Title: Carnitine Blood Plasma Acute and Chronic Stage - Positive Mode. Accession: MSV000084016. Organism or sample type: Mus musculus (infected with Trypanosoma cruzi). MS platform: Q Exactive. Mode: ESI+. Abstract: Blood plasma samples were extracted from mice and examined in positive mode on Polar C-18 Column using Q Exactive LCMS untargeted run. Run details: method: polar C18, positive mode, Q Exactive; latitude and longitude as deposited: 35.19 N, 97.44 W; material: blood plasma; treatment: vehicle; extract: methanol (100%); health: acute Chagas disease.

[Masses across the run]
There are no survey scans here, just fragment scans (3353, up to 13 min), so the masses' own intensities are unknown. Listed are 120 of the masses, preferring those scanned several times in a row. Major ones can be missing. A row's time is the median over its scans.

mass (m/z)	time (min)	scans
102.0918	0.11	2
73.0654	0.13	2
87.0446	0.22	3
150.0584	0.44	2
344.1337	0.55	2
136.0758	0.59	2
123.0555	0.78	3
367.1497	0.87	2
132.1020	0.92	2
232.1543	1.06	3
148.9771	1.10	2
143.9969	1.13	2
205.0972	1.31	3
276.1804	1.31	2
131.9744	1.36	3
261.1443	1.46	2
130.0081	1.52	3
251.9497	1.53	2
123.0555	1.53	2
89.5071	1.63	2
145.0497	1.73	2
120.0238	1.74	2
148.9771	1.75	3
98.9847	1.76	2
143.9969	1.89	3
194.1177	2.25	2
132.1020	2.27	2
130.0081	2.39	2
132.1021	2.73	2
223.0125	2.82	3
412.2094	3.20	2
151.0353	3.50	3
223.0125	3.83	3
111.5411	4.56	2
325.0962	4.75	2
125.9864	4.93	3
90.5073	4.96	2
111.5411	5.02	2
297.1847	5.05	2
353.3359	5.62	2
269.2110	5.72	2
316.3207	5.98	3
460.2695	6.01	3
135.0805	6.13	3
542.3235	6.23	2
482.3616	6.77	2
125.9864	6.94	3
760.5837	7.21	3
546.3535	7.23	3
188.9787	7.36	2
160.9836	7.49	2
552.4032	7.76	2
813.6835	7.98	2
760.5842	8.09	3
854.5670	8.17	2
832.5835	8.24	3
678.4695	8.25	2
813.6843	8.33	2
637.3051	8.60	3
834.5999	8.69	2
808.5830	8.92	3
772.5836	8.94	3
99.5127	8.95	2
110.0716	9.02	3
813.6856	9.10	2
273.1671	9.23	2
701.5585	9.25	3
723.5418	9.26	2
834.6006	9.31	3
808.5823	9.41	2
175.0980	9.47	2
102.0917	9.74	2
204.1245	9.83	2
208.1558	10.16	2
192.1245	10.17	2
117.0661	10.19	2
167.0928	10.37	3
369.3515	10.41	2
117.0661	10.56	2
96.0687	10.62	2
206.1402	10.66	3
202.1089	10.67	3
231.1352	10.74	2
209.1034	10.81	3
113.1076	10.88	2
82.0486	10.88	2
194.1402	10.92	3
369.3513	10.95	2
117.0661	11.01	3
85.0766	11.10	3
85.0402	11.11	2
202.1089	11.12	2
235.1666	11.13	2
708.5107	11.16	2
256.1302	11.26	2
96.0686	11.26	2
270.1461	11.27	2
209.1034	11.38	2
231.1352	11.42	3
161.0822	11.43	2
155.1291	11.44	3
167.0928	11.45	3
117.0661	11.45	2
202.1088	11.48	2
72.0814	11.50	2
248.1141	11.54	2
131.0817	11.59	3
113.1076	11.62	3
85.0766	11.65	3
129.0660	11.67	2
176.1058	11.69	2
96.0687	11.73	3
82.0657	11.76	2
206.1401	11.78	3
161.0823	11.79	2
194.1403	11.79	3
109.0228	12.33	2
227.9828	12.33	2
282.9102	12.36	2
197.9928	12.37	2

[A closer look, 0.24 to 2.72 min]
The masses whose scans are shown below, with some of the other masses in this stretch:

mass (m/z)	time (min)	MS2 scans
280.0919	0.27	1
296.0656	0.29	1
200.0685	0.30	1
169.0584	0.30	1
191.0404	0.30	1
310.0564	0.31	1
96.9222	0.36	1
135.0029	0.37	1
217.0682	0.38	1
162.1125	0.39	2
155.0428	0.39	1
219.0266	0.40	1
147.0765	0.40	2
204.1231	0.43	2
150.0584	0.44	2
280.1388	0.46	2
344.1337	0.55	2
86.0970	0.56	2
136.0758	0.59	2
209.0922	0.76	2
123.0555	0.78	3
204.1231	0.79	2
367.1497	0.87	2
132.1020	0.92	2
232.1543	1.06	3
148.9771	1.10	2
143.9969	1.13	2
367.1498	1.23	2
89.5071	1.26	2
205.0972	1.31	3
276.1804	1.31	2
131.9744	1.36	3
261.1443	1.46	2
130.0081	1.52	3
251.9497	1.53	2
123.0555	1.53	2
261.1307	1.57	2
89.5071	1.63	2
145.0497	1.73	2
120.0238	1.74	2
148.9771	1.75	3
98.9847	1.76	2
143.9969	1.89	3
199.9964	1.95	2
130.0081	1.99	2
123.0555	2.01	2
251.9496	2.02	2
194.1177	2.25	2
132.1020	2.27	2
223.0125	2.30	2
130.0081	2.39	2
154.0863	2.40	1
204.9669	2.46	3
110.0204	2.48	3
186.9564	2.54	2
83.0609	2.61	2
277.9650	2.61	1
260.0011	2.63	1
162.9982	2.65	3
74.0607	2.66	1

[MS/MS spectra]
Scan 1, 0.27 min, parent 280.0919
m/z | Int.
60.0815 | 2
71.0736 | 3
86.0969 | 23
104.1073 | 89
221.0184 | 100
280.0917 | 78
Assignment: C8H20NO6P, seen as [M+Na]+. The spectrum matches Glycero-3-phosphocholine, C[N+](C)(C)CCOP(=O)([O-])OCC(O)CO (MSI level 2). (Lipids and lipid-like molecules / Glycerophospholipids).
Peaks:
  280.0917 = C8H20NNaO6P+ precursor
  221.0184 = C5H11NaO6P+
  104.1073 = C5H14NO+ choline
  86.0969 = C5H12N+
  60.0815 = C3H10N+ protonated trimethylamine

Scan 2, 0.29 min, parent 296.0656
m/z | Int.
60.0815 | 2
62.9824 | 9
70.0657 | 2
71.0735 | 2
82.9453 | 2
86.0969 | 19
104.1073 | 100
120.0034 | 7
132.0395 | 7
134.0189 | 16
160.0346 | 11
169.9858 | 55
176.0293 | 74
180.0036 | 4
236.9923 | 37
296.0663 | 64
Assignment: Comes out with scan 1, and together they fit one molecule, C8H20NO6P, as [M+Na]+ there and [M+K]+ here. [M+K]+ of C8H20NO6P, probably Glycero-3-phosphocholine, C[N+](C)(C)CCOP(=O)([O-])OCC(O)CO.

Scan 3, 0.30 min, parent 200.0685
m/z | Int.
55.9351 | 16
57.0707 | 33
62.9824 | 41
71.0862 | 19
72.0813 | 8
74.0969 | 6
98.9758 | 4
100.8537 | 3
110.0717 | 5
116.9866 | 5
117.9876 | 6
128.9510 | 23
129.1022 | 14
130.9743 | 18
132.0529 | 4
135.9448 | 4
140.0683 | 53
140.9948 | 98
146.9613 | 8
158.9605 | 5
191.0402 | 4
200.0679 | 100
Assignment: Ion formula C7H15KNO3+; adduct and structure open. This ion alone may not settle the call.

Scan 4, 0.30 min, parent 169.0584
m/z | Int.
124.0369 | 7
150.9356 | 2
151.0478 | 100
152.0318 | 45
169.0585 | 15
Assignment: C5H10N2O3, seen as [M+Na]+; assigned to Glutamine, NC(=O)CCC(N)C(=O)O. (p = 0.94). Likely class: Carboxylic acids and derivatives.
Peaks:
  169.0585 = C5H10N2NaO3+ precursor
  152.0318 = C5H7NNaO3+
  151.0478 = C5H8N2NaO2+
  124.0369 = C4H7NNaO2+
Possible structures for C5H10N2O3 [M+Na]+ (probability):
  Glutamine, NC(=O)CCC(N)C(=O)O (94%)
  not listed (6%)

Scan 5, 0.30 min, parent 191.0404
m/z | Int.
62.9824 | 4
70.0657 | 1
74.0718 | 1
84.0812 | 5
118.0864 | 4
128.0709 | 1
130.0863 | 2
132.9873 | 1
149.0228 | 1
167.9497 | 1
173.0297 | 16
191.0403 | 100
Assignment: Comes out with scan 4, and together they fit one molecule, C5H10N2O3, as [M+Na]+ there and [M+2Na-H]+ here. Going by this scan only: Mass differences fit H2O to 173.0297. No confident formula. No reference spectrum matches.

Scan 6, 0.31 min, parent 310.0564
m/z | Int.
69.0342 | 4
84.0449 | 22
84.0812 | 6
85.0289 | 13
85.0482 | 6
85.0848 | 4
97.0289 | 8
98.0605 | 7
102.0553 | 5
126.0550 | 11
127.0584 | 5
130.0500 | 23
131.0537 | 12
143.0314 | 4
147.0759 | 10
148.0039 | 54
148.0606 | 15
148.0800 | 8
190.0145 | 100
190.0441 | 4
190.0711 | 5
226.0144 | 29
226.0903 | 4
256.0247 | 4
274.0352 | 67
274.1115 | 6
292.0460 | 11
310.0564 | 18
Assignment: Likely formula C8H17NO8S ([M+Na]+, ion C8H17NNaO8S+). A better scan would help confirm this. (p = 0.80).
Peaks:
  310.0564 = C8H17NNaO8S+ precursor
  292.0460 = C8H15NNaO7S+
  190.0711 = C7H12NO5+
  190.0145 = C4H9NNaO4S+
  148.0800 = C6H14NOS+
  148.0606 = C5H10NO4+
  148.0039 = C2H7NNaO3S+
  143.0314 = C4H8NaO4+
  131.0537 = C6H11OS+
  130.0500 = C5H8NO3+
  127.0584 = C7H11S+
  126.0550 = C6H8NO2+
  102.0553 = C4H8NO2+
  98.0605 = C5H8NO+
  97.0289 = C5H5O2+
  85.0289 = C4H5O2+
  84.0812 = C5H10N+
  84.0449 = C4H6NO+
  69.0342 = C4H5O+
Possible structures for C8H17NO8S [M+Na]+ (probability):
  O=CC(NCCS(=O)(=O)O)C(O)C(O)C(O)CO (in silico) (13%)
  not listed (87%)

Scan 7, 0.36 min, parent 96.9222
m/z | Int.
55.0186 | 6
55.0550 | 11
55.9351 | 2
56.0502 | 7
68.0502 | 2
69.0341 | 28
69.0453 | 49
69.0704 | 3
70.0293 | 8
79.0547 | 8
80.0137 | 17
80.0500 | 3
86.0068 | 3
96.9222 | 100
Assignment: No confident formula. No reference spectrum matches.

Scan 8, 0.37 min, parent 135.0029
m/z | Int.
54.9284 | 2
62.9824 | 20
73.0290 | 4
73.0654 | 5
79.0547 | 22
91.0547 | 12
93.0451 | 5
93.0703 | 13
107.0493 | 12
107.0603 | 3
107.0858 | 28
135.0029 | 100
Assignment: No confident formula. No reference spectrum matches.

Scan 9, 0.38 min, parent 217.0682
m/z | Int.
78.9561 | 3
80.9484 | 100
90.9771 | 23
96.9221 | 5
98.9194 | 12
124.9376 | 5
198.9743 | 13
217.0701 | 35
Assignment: Likely inorganic or metal-containing ion. (p = 0.80)

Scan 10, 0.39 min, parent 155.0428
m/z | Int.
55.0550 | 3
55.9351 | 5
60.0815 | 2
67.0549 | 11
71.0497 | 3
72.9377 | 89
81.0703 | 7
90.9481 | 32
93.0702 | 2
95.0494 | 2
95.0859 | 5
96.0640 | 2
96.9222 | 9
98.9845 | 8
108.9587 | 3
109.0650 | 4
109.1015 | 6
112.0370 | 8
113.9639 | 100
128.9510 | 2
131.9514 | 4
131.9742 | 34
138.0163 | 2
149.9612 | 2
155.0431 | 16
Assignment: Best ion formula, uncertain: C4H8N2NaO3+. Much of the strong signal is not assigned to this ion.

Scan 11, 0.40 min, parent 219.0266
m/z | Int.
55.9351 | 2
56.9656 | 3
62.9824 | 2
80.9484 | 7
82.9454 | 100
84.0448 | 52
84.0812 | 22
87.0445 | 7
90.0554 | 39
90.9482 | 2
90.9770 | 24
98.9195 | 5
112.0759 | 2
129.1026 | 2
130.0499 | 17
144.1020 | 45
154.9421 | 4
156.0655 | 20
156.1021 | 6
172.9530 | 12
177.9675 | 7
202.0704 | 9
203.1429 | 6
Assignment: By mass alone: 130.0499 C5H8NO3+, 90.0554 C3H8NO2+, 84.0448 C4H6NO+. No confident formula. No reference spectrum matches.

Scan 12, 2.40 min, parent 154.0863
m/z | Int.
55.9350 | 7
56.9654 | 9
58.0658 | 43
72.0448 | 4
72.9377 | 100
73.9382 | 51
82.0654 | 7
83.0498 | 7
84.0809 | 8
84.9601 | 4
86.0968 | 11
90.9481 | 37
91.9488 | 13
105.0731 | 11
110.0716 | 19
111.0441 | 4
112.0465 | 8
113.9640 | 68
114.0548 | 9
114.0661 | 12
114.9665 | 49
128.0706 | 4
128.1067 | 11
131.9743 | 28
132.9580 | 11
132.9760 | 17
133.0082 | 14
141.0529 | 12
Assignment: Best ion formula, uncertain: C8H12NO2+. Much of the strong signal is not assigned to this ion.

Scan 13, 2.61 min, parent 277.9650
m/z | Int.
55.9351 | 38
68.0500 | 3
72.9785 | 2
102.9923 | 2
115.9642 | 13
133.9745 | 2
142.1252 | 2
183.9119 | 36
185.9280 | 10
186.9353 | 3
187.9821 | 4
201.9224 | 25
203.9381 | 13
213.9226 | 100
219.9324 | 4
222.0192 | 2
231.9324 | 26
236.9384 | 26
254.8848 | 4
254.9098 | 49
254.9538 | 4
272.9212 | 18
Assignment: Likely inorganic or metal-containing ion. (p = 0.80)

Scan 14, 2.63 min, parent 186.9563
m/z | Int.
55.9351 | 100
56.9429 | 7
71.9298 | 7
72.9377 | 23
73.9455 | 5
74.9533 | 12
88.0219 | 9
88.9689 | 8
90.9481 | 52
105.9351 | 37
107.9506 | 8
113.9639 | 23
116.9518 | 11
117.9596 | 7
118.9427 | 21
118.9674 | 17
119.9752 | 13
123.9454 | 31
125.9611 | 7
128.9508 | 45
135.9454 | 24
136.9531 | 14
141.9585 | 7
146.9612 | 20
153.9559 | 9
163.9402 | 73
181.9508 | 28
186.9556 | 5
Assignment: Likely inorganic or metal-containing ion. (p = 0.80)

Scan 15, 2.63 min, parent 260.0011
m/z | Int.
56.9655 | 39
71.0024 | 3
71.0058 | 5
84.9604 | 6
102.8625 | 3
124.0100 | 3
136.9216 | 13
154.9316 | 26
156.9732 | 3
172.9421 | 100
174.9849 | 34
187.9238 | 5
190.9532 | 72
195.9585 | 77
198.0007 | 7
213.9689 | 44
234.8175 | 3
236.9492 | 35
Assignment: Likely inorganic or metal-containing ion. (p = 0.80)

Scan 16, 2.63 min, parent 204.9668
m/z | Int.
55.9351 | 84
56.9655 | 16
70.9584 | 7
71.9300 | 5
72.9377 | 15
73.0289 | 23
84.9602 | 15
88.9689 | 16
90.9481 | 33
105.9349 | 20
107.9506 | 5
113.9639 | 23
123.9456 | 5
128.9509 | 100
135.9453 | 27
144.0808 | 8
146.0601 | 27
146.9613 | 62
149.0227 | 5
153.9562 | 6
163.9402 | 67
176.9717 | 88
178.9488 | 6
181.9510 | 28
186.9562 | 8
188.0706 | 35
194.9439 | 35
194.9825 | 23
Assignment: Likely inorganic or metal-containing ion. (p = 0.80)

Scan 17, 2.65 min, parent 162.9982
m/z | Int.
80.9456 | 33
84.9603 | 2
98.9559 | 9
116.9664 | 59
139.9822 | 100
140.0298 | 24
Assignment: Likely inorganic or metal-containing ion. (p = 0.80)

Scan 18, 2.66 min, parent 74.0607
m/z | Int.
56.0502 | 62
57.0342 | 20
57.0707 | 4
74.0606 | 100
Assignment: Best ion formula, uncertain: C3H8NO+. (p = 0.89).
Peaks:
  74.0606 = C3H8NO+ precursor
  57.0342 = C3H5O+
  56.0502 = C3H6N+
Possible structures for C3H7NO [M+H]+ (probability):
  2-aminoprop-2-en-1-ol, C=C(N)CO (15%)
  N-Methylacetamide, CNC(C)=O (11%)
  Propanamide, CCC(N)=O (9%)
  3-aminoprop-2-en-1-ol, NC=CCO (8%)
  Aminoacetone, CC(=O)CN (7%)
  not listed (50%)

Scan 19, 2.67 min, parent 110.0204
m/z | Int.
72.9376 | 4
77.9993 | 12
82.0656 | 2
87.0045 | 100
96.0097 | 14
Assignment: Likely inorganic or metal-containing ion. A better scan would help confirm this. (p = 0.90)

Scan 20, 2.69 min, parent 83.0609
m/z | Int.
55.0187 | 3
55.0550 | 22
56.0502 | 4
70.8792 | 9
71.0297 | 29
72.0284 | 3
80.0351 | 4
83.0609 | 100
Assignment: Best ion formula, uncertain: C4H7N2+.

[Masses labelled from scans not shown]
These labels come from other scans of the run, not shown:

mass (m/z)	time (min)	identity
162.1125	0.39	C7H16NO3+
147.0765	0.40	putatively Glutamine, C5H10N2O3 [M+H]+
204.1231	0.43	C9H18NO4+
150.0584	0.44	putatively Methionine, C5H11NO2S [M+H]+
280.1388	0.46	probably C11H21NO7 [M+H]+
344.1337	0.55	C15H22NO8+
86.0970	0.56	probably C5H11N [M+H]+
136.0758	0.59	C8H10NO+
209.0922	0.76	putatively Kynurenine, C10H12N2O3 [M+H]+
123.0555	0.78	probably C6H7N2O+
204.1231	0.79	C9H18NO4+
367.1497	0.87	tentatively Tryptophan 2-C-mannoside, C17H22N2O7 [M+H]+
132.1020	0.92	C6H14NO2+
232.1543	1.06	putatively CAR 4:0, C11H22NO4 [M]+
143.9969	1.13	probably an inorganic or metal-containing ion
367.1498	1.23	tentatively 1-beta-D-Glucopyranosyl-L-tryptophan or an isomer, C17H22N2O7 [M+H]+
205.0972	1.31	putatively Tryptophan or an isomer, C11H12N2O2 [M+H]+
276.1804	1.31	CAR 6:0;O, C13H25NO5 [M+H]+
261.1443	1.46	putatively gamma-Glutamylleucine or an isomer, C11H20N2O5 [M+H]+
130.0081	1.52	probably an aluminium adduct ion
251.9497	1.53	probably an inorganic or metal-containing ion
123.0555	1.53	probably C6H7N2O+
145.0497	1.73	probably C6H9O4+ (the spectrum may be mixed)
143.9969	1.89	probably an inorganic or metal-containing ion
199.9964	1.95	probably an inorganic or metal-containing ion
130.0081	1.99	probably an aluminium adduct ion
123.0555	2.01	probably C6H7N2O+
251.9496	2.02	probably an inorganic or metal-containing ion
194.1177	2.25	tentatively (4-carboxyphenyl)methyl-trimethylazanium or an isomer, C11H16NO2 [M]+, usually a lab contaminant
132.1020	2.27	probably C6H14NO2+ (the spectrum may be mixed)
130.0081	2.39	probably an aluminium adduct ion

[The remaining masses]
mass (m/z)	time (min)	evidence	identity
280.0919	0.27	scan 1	putatively Glycero-3-phosphocholine, C8H20NO6P [M+Na]+
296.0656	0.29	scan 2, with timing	probably [M+K]+ of the molecule that gives 280.0919 (putatively Glycero-3-phosphocholine)
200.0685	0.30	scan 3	probably C7H15KNO3+
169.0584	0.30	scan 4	Glutamine, C5H10N2O3 [M+Na]+
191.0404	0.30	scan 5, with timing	probably [M+2Na-H]+ of the molecule that gives 169.0584 (Glutamine)
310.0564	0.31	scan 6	probably C8H17NO8S [M+Na]+
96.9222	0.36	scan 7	not assigned
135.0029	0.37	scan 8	not assigned
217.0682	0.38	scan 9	probably an inorganic or metal-containing ion
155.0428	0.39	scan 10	tentatively C4H8N2NaO3+ (the spectrum may be mixed)
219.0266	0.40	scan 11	not assigned
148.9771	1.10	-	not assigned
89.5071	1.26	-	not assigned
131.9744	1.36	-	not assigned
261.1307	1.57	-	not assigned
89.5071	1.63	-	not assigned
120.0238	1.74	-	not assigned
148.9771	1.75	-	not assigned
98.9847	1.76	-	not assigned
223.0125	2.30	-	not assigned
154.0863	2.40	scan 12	tentatively C8H12NO2+ (the spectrum may be mixed)
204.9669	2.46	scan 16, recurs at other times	probably an inorganic or metal-containing ion (perhaps background, or a peak's tail)
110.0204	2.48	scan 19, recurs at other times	probably an inorganic or metal-containing ion (perhaps background, or a peak's tail)
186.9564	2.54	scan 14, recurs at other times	probably an inorganic or metal-containing ion (perhaps background, or a peak's tail)
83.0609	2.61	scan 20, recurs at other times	tentatively C4H7N2+ (perhaps background, or a peak's tail)
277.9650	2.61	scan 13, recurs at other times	probably an inorganic or metal-containing ion (perhaps background, or a peak's tail)
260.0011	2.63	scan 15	probably an inorganic or metal-containing ion
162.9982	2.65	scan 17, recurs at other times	probably an inorganic or metal-containing ion (perhaps background, or a peak's tail)
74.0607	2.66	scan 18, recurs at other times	tentatively C3H8NO+ (perhaps background, or a peak's tail)

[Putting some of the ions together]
- At 0.27 min, 2 masses probably come from one molecule, putatively Glycero-3-phosphocholine (C8H20NO6P): 280.0919 [M+Na]+ and 296.0656 [M+K]+.
- At 0.30 min, 2 masses probably come from one molecule, Glutamine (C5H10N2O3): 169.0584 [M+Na]+ and 191.0404 [M+2Na-H]+.